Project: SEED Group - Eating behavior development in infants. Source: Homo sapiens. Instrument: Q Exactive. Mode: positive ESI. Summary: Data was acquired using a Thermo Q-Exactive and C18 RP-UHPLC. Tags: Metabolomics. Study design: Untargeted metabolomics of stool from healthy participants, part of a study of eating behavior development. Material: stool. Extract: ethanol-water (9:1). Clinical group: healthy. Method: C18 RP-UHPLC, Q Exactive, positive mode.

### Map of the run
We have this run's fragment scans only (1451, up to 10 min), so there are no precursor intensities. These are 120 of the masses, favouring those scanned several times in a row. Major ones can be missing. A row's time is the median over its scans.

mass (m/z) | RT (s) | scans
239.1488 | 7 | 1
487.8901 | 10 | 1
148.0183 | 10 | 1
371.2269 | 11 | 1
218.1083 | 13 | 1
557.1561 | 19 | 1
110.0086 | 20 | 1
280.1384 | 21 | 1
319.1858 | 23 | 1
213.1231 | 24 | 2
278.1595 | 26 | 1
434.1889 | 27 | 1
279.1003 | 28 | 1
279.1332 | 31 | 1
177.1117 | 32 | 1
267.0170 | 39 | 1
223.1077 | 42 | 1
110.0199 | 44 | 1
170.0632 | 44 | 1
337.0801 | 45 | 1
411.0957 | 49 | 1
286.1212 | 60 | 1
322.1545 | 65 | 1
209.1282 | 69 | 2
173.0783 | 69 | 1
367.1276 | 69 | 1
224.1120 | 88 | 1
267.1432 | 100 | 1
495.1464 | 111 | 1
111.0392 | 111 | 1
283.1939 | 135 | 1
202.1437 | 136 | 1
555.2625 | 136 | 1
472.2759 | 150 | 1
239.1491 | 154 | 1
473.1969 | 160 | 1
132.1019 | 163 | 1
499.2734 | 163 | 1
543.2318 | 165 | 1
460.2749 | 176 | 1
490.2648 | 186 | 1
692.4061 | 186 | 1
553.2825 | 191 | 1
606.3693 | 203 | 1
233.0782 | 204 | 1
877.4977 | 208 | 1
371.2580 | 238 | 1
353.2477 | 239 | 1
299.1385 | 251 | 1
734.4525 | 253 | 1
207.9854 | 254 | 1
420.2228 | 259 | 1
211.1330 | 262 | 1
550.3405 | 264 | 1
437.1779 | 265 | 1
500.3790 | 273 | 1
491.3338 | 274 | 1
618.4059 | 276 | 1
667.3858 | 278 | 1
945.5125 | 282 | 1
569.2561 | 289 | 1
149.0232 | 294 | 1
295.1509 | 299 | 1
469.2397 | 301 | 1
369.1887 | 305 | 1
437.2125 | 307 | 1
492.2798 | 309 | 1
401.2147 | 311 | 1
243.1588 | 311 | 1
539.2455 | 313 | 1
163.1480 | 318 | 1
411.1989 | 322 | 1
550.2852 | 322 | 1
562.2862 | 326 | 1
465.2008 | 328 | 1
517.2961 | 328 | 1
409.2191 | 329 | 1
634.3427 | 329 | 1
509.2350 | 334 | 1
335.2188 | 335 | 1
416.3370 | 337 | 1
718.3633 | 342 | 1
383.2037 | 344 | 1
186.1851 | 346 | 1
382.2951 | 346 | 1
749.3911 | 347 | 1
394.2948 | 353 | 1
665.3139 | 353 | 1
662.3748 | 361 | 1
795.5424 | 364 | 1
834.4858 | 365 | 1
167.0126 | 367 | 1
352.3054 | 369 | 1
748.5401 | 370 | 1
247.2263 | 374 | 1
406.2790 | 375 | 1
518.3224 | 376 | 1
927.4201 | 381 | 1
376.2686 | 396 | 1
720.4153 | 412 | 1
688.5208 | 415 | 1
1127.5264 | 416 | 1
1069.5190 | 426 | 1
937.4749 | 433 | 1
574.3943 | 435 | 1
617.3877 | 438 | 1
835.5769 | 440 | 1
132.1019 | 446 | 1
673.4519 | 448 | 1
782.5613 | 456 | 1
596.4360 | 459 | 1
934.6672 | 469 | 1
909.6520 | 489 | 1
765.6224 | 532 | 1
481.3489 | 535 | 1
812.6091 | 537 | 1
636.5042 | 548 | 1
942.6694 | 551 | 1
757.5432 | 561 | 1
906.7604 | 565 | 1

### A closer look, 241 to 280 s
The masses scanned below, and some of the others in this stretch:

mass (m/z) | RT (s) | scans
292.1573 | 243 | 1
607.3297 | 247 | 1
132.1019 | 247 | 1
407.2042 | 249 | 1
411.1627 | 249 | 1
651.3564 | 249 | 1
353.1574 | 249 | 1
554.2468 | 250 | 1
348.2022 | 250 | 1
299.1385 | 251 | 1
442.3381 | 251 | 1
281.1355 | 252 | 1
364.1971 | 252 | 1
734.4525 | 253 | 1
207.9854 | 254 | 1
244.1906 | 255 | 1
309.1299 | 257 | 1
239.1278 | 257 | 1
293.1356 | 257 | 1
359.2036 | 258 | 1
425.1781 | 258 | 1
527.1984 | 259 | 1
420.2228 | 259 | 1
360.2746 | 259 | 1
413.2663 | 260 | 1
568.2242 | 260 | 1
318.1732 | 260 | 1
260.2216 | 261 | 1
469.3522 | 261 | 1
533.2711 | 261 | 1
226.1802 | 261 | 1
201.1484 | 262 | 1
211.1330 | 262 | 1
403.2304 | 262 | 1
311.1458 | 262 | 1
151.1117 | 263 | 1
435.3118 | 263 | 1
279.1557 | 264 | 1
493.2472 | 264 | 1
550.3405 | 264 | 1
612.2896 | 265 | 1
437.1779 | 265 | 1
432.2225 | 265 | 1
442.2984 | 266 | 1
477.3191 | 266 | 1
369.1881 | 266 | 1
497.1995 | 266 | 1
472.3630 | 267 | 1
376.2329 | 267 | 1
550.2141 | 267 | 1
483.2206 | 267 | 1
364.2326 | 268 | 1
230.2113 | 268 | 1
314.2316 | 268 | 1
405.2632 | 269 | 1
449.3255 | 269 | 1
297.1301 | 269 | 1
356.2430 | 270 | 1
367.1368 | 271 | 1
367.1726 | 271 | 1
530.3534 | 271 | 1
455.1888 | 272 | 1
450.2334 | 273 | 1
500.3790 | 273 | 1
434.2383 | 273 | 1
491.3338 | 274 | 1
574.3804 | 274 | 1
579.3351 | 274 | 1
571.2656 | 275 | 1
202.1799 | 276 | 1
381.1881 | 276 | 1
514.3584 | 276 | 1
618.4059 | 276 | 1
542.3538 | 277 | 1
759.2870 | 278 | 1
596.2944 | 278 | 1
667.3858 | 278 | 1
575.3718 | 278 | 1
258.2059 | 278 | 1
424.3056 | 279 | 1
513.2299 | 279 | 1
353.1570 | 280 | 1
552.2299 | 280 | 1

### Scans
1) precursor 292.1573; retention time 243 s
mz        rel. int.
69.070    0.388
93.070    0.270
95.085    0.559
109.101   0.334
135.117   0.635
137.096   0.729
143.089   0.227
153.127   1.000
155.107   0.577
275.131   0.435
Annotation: C13H26NO4S+; most likely C13H22O4S as [M+NH4]+. No structure assigned.
Peak formulas, by exact mass: 69.070 C5H9+ | 93.070 C7H9+ | 95.085 C7H11+ | 109.101 C8H13+ | 135.117 C10H15+ | 137.096 C9H13O+ | 143.089 C8H15S+ | 153.127 C10H17O+ | 155.107 C9H15O2+ | 275.131 C13H23O4S+ (loss of NH3)

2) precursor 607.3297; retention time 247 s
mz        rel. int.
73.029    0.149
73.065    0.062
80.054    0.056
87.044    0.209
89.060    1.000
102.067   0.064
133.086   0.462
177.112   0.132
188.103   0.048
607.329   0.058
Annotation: Tentative composition C29H51O13+. A better scan would help confirm this.
Peak formulas, by exact mass: 73.029 C3H5O2+ | 73.065 C4H9O+ | 87.044 C4H7O2+ | 89.060 C4H9O2+ | 177.112 C8H17O4+ | 607.329 C29H51O13+ precursor
Candidates for C29H50O13 [M+H]+, with the chance of each: 0.15 O=Cc1ccc(OCCOCCOCCOCCOCCOCCOCCOCCOCCOCCOCCO)cc1 | 0.85 not listed

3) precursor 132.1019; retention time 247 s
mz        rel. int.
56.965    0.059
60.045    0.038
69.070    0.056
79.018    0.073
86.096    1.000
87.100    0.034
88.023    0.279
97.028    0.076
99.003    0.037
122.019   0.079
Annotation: [M+H]+ of C6H13NO2; a weak lead is Leucine, CC(C)CC(N)C(=O)O or something close to it. Class: Carboxylic acids and derivatives.
Peak formulas, by exact mass: 69.070 C5H9+ (loss of CH5NO2) | 86.096 C5H12N+ (loss of CH2O2)

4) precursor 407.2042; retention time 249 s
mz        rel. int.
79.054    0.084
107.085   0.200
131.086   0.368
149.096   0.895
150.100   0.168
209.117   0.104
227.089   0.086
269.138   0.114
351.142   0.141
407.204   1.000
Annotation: C20H32NaO7+; most likely C20H32O7 as [M+Na]+. No structure assigned.
Peak formulas, by exact mass: 79.054 C6H7+ | 107.085 C8H11+ | 131.086 C10H11+ | 149.096 C10H13O+ | 209.117 C12H17O3+ | 227.089 C9H16NaO5+ | 269.138 C14H21O5+ | 351.142 C16H24NaO7+ (loss of C4H8) | 407.204 C20H32NaO7+ precursor

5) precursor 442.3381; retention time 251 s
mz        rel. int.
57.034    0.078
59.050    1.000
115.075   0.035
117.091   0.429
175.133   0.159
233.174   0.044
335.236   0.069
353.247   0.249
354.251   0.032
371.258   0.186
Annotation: Tentative composition C21H48NO8+. This ion alone may not settle the call.
Peak formulas, by exact mass: 57.034 C3H5O+ | 59.050 C3H7O+ | 117.091 C6H13O2+ | 175.133 C9H19O3+ | 233.174 C12H25O4+

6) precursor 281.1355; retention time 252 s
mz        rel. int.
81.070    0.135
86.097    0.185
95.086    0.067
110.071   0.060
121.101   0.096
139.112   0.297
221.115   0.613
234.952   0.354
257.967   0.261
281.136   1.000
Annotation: Neutral losses: C2H4O2 to 221.115. By mass alone: 139.112 C9H15O+, 121.101 C9H13+, 110.071 C5H8N3+, 95.086 C7H11+, 86.097 C5H12N+, 81.070 C6H9+. Commonly read as 86.097 (leucine or isoleucine immonium), though other structures fit.

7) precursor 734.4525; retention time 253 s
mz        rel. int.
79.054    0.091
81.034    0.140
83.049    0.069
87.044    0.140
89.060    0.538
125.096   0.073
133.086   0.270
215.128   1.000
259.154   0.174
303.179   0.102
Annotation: C33H68NO16+; most likely C33H64O16 as [M+NH4]+. No structure assigned.
Peak formulas, by exact mass: 79.054 C6H7+ | 81.034 C5H5O+ | 83.049 C5H7O+ | 87.044 C4H7O2+ | 89.060 C4H9O2+ | 125.096 C8H13O+ | 215.128 C11H19O4+ | 259.154 C13H23O5+ | 303.179 C15H27O6+

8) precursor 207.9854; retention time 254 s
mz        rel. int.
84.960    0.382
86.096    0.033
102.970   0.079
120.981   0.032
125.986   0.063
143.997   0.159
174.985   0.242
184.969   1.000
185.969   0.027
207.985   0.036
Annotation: Reads as inorganic or metal-containing ion.

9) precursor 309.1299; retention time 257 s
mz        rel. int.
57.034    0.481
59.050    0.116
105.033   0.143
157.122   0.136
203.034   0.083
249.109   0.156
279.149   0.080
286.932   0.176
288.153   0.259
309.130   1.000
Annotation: C14H22NaO6+; most likely C14H22O6 as [M+Na]+. No structure assigned. A better scan would help confirm this.
Peak formulas, by exact mass: 57.034 C3H5O+ | 59.050 C3H7O+ | 105.033 C7H5O+ | 157.122 C9H17O2+ | 249.109 C12H18NaO4+ (loss of C2H4O2) | 309.130 C14H22NaO6+ precursor

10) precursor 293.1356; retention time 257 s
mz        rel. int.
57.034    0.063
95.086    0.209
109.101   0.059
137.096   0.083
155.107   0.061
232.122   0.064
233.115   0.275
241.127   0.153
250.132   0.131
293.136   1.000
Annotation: Tentative composition C14H22NaO5+.
Peak formulas, by exact mass: 57.034 C3H5O+ | 95.086 C7H11+ | 109.101 C8H13+ | 137.096 C9H13O+ | 155.107 C9H15O2+ | 233.115 C12H18NaO3+ (loss of C2H4O2) | 293.136 C14H22NaO5+ precursor

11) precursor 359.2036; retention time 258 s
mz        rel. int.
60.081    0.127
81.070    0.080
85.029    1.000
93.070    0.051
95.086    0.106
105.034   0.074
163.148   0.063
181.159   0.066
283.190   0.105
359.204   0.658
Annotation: Tentative composition C16H32NaO7+. This ion alone may not settle the call.
Peak formulas, by exact mass: 81.070 C6H9+ | 85.029 C4H5O2+ | 93.070 C7H9+ | 95.086 C7H11+ | 105.034 C7H5O+ | 163.148 C12H19+ | 181.159 C12H21O+ | 283.190 C16H27O4+ | 359.204 C16H32NaO7+ precursor

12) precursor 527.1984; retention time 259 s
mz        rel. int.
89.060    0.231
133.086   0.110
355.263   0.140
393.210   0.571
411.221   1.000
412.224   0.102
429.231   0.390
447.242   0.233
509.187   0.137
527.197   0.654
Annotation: Neutral losses: H2O to 509.187, SO3 to 447.242. By mass alone: 89.060 C4H9O2+. Commonly read as 89.060 (polyethylene glycol unit), though other structures fit.

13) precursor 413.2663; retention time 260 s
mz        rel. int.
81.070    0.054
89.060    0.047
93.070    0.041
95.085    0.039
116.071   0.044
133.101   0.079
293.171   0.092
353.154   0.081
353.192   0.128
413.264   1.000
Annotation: By mass alone: 116.071 C5H10NO2+, 95.085 C7H11+, 93.070 C7H9+, 89.060 C4H9O2+, 81.070 C6H9+. Commonly read as 89.060 (polyethylene glycol unit), though other structures fit.

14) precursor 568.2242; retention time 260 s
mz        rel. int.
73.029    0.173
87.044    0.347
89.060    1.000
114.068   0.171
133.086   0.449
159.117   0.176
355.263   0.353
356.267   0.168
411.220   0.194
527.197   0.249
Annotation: By mass alone: 159.117 C12H15+, 89.060 C4H9O2+, 87.044 C4H7O2+, 73.029 C3H5O2+. Commonly read as 89.060 (polyethylene glycol unit), though other structures fit.

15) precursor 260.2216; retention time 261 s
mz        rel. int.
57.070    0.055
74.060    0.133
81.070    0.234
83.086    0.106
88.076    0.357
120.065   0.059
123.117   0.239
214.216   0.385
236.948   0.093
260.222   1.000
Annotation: C14H30NO3+; most likely C14H29NO3 as [M+H]+. No structure assigned. Class: Carboxylic acids and derivatives.
Peak formulas, by exact mass: 57.070 C4H9+ | 74.060 C3H8NO+ | 81.070 C6H9+ | 83.086 C6H11+ | 88.076 C4H10NO+ | 120.065 C4H10NO3+ | 123.117 C9H15+ | 214.216 C13H28NO+ (loss of CH2O2) | 260.222 C14H30NO3+ precursor
Candidates for C14H29NO3 [M+H]+, with the chance of each: 0.07 CCCCCCCCCCN(CCO)CC(=O)O (in silico) | 0.04 CCCCCCCCCCNC(C(=O)O)C(C)O | 0.89 not listed

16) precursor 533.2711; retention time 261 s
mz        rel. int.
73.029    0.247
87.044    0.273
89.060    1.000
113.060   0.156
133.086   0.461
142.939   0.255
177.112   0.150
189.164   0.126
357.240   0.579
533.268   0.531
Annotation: Neutral losses: C6H8O6 to 357.240. Tentative formulas, best first: C22H46O12P+, score 0.61; C27H42NaO9+, score 0.14. If right, neutral C22H45O12P, [M+H]+. Under C22H46O12P+: assigned ions: 357.240 C16H38O6P+, 189.164 C14H21+, 177.112 C8H17O4+, 113.060 C6H9O2+, 89.060 C4H9O2+, 87.044 C4H7O2+, 73.029 C3H5O2+.

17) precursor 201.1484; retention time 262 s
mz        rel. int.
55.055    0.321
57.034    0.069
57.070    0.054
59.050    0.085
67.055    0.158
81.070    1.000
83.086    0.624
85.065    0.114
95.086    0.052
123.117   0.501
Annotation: C11H21O3+; most likely C11H20O3 as [M+H]+. No structure assigned.
Peak formulas, by exact mass: 55.055 C4H7+ | 57.034 C3H5O+ | 57.070 C4H9+ | 59.050 C3H7O+ | 67.055 C5H7+ | 81.070 C6H9+ | 83.086 C6H11+ | 85.065 C5H9O+ | 95.086 C7H11+ | 123.117 C9H15+ (loss of C2H6O3)

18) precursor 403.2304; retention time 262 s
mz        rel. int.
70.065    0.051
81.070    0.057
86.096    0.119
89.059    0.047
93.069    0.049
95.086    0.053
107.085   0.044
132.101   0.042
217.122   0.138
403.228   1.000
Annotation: By mass alone: 107.085 C8H11+, 95.086 C7H11+, 93.069 C7H9+, 89.059 C4H9O2+, 86.096 C5H12N+, 81.070 C6H9+, 70.065 C4H8N+. Commonly read as 89.059 (polyethylene glycol unit), 86.096 (leucine or isoleucine immonium), 70.065 (proline immonium), though other structures fit.

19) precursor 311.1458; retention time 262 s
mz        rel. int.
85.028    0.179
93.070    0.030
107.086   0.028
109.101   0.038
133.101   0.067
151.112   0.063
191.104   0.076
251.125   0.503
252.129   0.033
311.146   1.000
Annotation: Tentative composition C14H24NaO6+.
Peak formulas, by exact mass: 85.028 C4H5O2+ | 93.070 C7H9+ | 107.086 C8H11+ | 109.101 C8H13+ | 151.112 C10H15O+ | 191.104 C10H16NaO2+ | 251.125 C12H20NaO4+ (loss of C2H4O2) | 311.146 C14H24NaO6+ precursor

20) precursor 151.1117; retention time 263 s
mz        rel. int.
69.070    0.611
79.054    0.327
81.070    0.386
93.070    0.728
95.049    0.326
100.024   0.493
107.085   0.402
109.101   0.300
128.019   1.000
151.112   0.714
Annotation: Ion formula C10H15O+; adduct and structure open.
Peak formulas, by exact mass: 69.070 C5H9+ (loss of C5H6O) | 79.054 C6H7+ (loss of C4H8O) | 81.070 C6H9+ (loss of C4H6O) | 93.070 C7H9+ (loss of C3H6O) | 95.049 C6H7O+ (loss of C4H8) | 107.085 C8H11+ (loss of C2H4O) | 109.101 C8H13+ (loss of C2H2O) | 151.112 C10H15O+ precursor

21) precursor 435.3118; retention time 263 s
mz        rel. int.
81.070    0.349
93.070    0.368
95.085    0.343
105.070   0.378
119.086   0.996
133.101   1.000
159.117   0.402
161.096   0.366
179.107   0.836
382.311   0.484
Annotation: By mass alone: 159.117 C12H15+, 119.086 C9H11+, 105.070 C8H9+, 95.085 C7H11+, 93.070 C7H9+, 81.070 C6H9+.

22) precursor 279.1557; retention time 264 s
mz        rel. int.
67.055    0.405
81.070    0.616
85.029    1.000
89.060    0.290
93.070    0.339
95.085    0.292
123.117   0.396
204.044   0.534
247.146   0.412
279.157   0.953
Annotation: By mass alone: 123.117 C9H15+, 95.085 C7H11+, 93.070 C7H9+, 89.060 C4H9O2+, 85.029 C4H5O2+, 81.070 C6H9+, 67.055 C5H7+. Commonly read as 89.060 (polyethylene glycol unit), though other structures fit.

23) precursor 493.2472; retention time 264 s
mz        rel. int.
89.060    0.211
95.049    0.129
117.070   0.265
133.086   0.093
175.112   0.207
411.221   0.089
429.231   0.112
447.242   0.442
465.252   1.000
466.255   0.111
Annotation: Neutral losses: CO to 465.252, CH2O2 to 447.242, CH2O2 + H2O to 429.231. By mass alone: 117.070 C9H9+, 95.049 C6H7O+, 89.060 C4H9O2+. Commonly read as 89.060 (polyethylene glycol unit), though other structures fit. Tentative formulas, best first: C32H33N2O3+, score 0.48.

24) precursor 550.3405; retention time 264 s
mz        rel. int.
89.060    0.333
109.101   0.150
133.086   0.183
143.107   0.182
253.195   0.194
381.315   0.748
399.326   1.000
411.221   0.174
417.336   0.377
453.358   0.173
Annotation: Ion formula C27H52NO8S+; adduct and structure open.

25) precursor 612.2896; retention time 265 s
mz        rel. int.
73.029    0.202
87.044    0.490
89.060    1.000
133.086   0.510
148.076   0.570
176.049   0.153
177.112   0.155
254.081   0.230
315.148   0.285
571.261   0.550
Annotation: By mass alone: 89.060 C4H9O2+, 87.044 C4H7O2+, 73.029 C3H5O2+. Commonly read as 89.060 (polyethylene glycol unit), though other structures fit.

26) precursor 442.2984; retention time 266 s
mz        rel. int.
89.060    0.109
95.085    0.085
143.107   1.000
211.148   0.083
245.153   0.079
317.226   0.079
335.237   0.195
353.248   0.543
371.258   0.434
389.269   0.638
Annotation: [M+NH4]+ of C20H40O9; best candidate, uncertain: CCCCCC(=O)OCCOCCOCCOCCOCCOCCOCCO. Much of the strong signal is not assigned to this ion.

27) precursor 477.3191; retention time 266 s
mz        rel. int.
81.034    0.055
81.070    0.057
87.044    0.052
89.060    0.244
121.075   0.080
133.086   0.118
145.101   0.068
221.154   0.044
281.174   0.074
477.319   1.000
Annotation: [M+Na]+ of C26H46O6; a weak lead is 27-Norcholestanehexol, CC(CCC(O)C(O)CO)C1CCC2C3C(O)CC4CC(O)CCC4(C)C3CC(O)C12C or something close to it. This ion alone may not settle the call.
Peak formulas, by exact mass: 81.034 C5H5O+ | 81.070 C6H9+ | 87.044 C4H7O2+ | 145.101 C11H13+ | 221.154 C14H21O2+ | 281.174 C16H25O4+ | 477.319 C26H46NaO6+ precursor

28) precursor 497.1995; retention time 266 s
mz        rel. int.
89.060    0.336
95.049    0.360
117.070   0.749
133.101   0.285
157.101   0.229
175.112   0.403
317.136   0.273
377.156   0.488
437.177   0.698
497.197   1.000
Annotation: C22H34NaO11+; most likely C22H34O11 as [M+Na]+. No structure assigned.
Peak formulas, by exact mass: 89.060 C4H9O2+ | 95.049 C6H7O+ | 117.070 C9H9+ | 157.101 C12H13+ | 175.112 C12H15O+ | 317.136 C16H22NaO5+ | 377.156 C18H26NaO7+ | 437.177 C20H30NaO9+ (loss of C2H4O2) | 497.197 C22H34NaO11+ precursor

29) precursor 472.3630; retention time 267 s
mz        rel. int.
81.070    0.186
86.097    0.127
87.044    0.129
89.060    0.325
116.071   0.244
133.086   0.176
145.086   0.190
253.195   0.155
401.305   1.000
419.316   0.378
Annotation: Comes out with scan 27, and together they fit one molecule, C26H46O6, as [M+Na]+ there and [M+NH4]+ here. That would make the ion C26H50NO6+.
Peak formulas, by exact mass: 81.070 C6H9+ | 87.044 C4H7O2+ | 145.086 C7H13O3+ | 253.195 C19H25+ | 401.305 C26H41O3+ | 419.316 C26H43O4+ (loss of 2 H2O + NH3)

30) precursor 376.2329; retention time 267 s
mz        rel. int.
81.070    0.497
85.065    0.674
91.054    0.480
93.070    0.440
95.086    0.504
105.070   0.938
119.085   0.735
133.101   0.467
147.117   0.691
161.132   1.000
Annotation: Tentative composition C18H34NO7+.
Peak formulas, by exact mass: 81.070 C6H9+ | 85.065 C5H9O+ | 91.054 C7H7+ | 93.070 C7H9+ | 95.086 C7H11+ | 105.070 C8H9+ | 119.085 C9H11+ | 147.117 C11H15+ | 161.132 C12H17+

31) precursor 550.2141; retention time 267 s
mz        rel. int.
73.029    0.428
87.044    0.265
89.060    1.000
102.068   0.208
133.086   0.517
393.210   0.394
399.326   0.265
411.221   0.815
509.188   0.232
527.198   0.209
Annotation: By mass alone: 89.060 C4H9O2+, 87.044 C4H7O2+, 73.029 C3H5O2+. Commonly read as 89.060 (polyethylene glycol unit), though other structures fit.

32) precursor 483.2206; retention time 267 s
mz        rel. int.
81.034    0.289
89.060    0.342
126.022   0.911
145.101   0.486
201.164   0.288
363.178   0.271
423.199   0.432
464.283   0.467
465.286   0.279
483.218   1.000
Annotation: Neutral losses: C2H4O2 to 423.199. By mass alone: 145.101 C11H13+, 89.060 C4H9O2+, 81.034 C5H5O+. Commonly read as 89.060 (polyethylene glycol unit), though other structures fit.

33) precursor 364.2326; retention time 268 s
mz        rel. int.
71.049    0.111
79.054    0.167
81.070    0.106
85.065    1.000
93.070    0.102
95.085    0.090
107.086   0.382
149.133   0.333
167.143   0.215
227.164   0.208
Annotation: Tentative composition C17H34NO7+.
Peak formulas, by exact mass: 71.049 C4H7O+ | 79.054 C6H7+ | 81.070 C6H9+ | 85.065 C5H9O+ | 93.070 C7H9+ | 95.085 C7H11+ | 107.086 C8H11+ | 149.133 C11H17+ | 167.143 C11H19O+ | 227.164 C13H23O3+

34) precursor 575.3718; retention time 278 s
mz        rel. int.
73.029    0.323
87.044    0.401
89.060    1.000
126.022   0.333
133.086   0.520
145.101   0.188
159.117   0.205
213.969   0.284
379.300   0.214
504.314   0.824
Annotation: [M+NH4]+ of C29H51NO7S; a weak lead is CC(CCCC(C)C1CCC2C3C(O)CC4CC(O)CCC4(C)C3CC(O)C12C)C(=O)NCCS(=O)(=O)O or something close to it. Class: Steroids and steroid derivatives.
Peak formulas, by exact mass: 73.029 C3H5O2+ | 87.044 C4H7O2+ | 126.022 C2H8NO3S+ | 145.101 C11H13+ | 159.117 C12H15+ | 504.314 C29H46NO4S+
Candidates for C29H51NO7S [M+NH4]+, with the chance of each: 0.34 CC(CCCC(C)C1CCC2C3C(O)CC4CC(O)CCC4(C)C3CC(O)C12C)C(=O)NCCS(=O)(=O)O | 0.66 not listed

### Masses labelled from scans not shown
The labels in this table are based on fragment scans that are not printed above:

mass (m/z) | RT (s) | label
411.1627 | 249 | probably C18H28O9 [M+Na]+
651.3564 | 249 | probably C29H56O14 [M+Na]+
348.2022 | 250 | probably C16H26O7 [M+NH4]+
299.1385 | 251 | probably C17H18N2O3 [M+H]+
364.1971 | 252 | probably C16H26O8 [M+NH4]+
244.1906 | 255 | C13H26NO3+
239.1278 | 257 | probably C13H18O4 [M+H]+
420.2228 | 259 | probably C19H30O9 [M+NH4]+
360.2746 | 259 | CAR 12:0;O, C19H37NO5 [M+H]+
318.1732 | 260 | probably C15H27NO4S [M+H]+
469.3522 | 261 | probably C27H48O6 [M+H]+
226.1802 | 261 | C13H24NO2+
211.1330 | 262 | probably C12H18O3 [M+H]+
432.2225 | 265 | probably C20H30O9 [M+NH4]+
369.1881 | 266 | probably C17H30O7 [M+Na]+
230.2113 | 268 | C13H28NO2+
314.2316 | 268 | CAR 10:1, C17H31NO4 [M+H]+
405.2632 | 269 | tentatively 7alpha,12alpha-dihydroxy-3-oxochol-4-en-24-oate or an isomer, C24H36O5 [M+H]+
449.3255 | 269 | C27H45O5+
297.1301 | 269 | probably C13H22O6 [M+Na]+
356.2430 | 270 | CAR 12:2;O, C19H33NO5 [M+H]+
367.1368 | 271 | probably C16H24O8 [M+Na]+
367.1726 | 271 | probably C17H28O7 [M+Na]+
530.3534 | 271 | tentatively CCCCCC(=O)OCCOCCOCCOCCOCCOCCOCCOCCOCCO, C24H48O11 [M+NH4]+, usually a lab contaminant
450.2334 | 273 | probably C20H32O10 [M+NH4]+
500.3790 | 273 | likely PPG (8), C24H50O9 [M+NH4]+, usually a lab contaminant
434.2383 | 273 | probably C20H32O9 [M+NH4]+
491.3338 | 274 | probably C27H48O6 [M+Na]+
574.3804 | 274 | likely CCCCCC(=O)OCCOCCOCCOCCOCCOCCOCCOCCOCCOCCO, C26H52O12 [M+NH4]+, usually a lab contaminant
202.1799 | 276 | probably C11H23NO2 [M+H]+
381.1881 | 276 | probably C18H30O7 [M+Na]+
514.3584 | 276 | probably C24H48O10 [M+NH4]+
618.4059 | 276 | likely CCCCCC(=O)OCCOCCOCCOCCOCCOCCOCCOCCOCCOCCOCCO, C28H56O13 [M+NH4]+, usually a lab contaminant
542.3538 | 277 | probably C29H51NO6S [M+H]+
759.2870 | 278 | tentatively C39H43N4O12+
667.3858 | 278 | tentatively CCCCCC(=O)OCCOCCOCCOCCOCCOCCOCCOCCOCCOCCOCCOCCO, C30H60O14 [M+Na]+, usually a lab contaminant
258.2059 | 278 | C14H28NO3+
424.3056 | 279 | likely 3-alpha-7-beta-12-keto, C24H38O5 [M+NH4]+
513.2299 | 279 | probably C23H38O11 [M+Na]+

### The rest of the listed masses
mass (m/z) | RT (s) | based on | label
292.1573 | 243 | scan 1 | probably C13H22O4S [M+NH4]+
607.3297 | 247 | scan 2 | tentatively C29H51O13+
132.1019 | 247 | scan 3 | tentatively Leucine or an isomer, C6H13NO2 [M+H]+
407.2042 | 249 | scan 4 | probably C20H32O7 [M+Na]+
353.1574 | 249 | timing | probably [M+Na]+ of the molecule that gives 348.2022 (C16H26O7)
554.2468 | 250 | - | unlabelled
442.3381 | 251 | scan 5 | tentatively C21H48NO8+
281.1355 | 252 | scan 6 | unlabelled
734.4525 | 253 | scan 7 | probably C33H64O16 [M+NH4]+
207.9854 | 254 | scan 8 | probably an inorganic or metal-containing ion
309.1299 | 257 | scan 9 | probably C14H22O6 [M+Na]+
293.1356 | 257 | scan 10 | tentatively C14H22NaO5+
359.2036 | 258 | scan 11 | tentatively C16H32NaO7+
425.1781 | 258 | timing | probably [M+Na]+ of the molecule that gives 420.2228 (C19H30O9)
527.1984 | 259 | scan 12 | unlabelled
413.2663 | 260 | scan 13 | unlabelled
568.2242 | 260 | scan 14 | unlabelled
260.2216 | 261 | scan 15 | probably C14H29NO3 [M+H]+
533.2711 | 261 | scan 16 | unlabelled
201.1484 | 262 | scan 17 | probably C11H20O3 [M+H]+
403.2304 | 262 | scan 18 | unlabelled
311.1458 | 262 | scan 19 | tentatively C14H24NaO6+
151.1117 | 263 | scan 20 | C10H15O+
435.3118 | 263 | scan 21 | unlabelled
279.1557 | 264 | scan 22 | unlabelled
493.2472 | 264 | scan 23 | unlabelled
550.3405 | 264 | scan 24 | probably C27H52NO8S+
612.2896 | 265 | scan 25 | unlabelled
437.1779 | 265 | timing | probably [M+Na]+ of the molecule that gives 432.2225 (C20H30O9)
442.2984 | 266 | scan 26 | tentatively CCCCCC(=O)OCCOCCOCCOCCOCCOCCOCCO, C20H40O9 [M+NH4]+ (the spectrum may be mixed), usually a lab contaminant
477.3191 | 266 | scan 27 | tentatively 27-Norcholestanehexol or an isomer, C26H46O6 [M+Na]+
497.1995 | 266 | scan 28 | probably C22H34O11 [M+Na]+
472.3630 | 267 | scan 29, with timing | probably [M+NH4]+ of the molecule that gives 477.3191 (tentatively 27-Norcholestanehexol or an isomer)
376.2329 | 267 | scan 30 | tentatively C18H34NO7+
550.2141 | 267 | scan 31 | unlabelled
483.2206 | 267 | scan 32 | unlabelled
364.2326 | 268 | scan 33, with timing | probably [M+NH4]+ of the molecule that gives 369.1881 (C17H30O7)
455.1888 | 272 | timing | probably [M+Na]+ of the molecule that gives 450.2334 (C20H32O10)
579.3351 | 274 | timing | probably [M+Na]+ of the molecule that gives 574.3804 (likely CCCCCC(=O)OCCOCCOCCOCCOCCOCCOCCOCCOCCOCCO), usually a lab contaminant
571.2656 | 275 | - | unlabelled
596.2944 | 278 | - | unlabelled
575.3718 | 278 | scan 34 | tentatively CC(CCCC(C)C1CCC2C3C(O)CC4CC(O)CCC4(C)C3CC(O)C12C)C(=O)NCCS(=O)(=O)O or an isomer, C29H51NO7S [M+NH4]+
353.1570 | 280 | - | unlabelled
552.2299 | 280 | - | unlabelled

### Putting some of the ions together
- At 250 s, 2 masses probably come from one molecule, C16H26O7: 348.2022 [M+NH4]+ and 353.1574 [M+Na]+.
- At 259 s, 2 masses probably come from one molecule, C19H30O9: 420.2228 [M+NH4]+ and 425.1781 [M+Na]+.
- At 265 s, 2 masses probably come from one molecule, C20H30O9: 432.2225 [M+NH4]+ and 437.1779 [M+Na]+.
- At 266 s, 2 masses probably come from one molecule, tentatively 27-Norcholestanehexol or an isomer (C26H46O6): 477.3191 [M+Na]+ and 472.3630 [M+NH4]+.
- At 266 s, 2 masses probably come from one molecule, C17H30O7: 369.1881 [M+Na]+ and 364.2326 [M+NH4]+.
- At 273 s, 2 masses probably come from one molecule, C20H32O10: 450.2334 [M+NH4]+ and 455.1888 [M+Na]+.
- At 274 s, 2 masses probably come from one molecule, likely CCCCCC(=O)OCCOCCOCCOCCOCCOCCOCCOCCOCCOCCO (C26H52O12), usually a lab contaminant: 574.3804 [M+NH4]+ and 579.3351 [M+Na]+.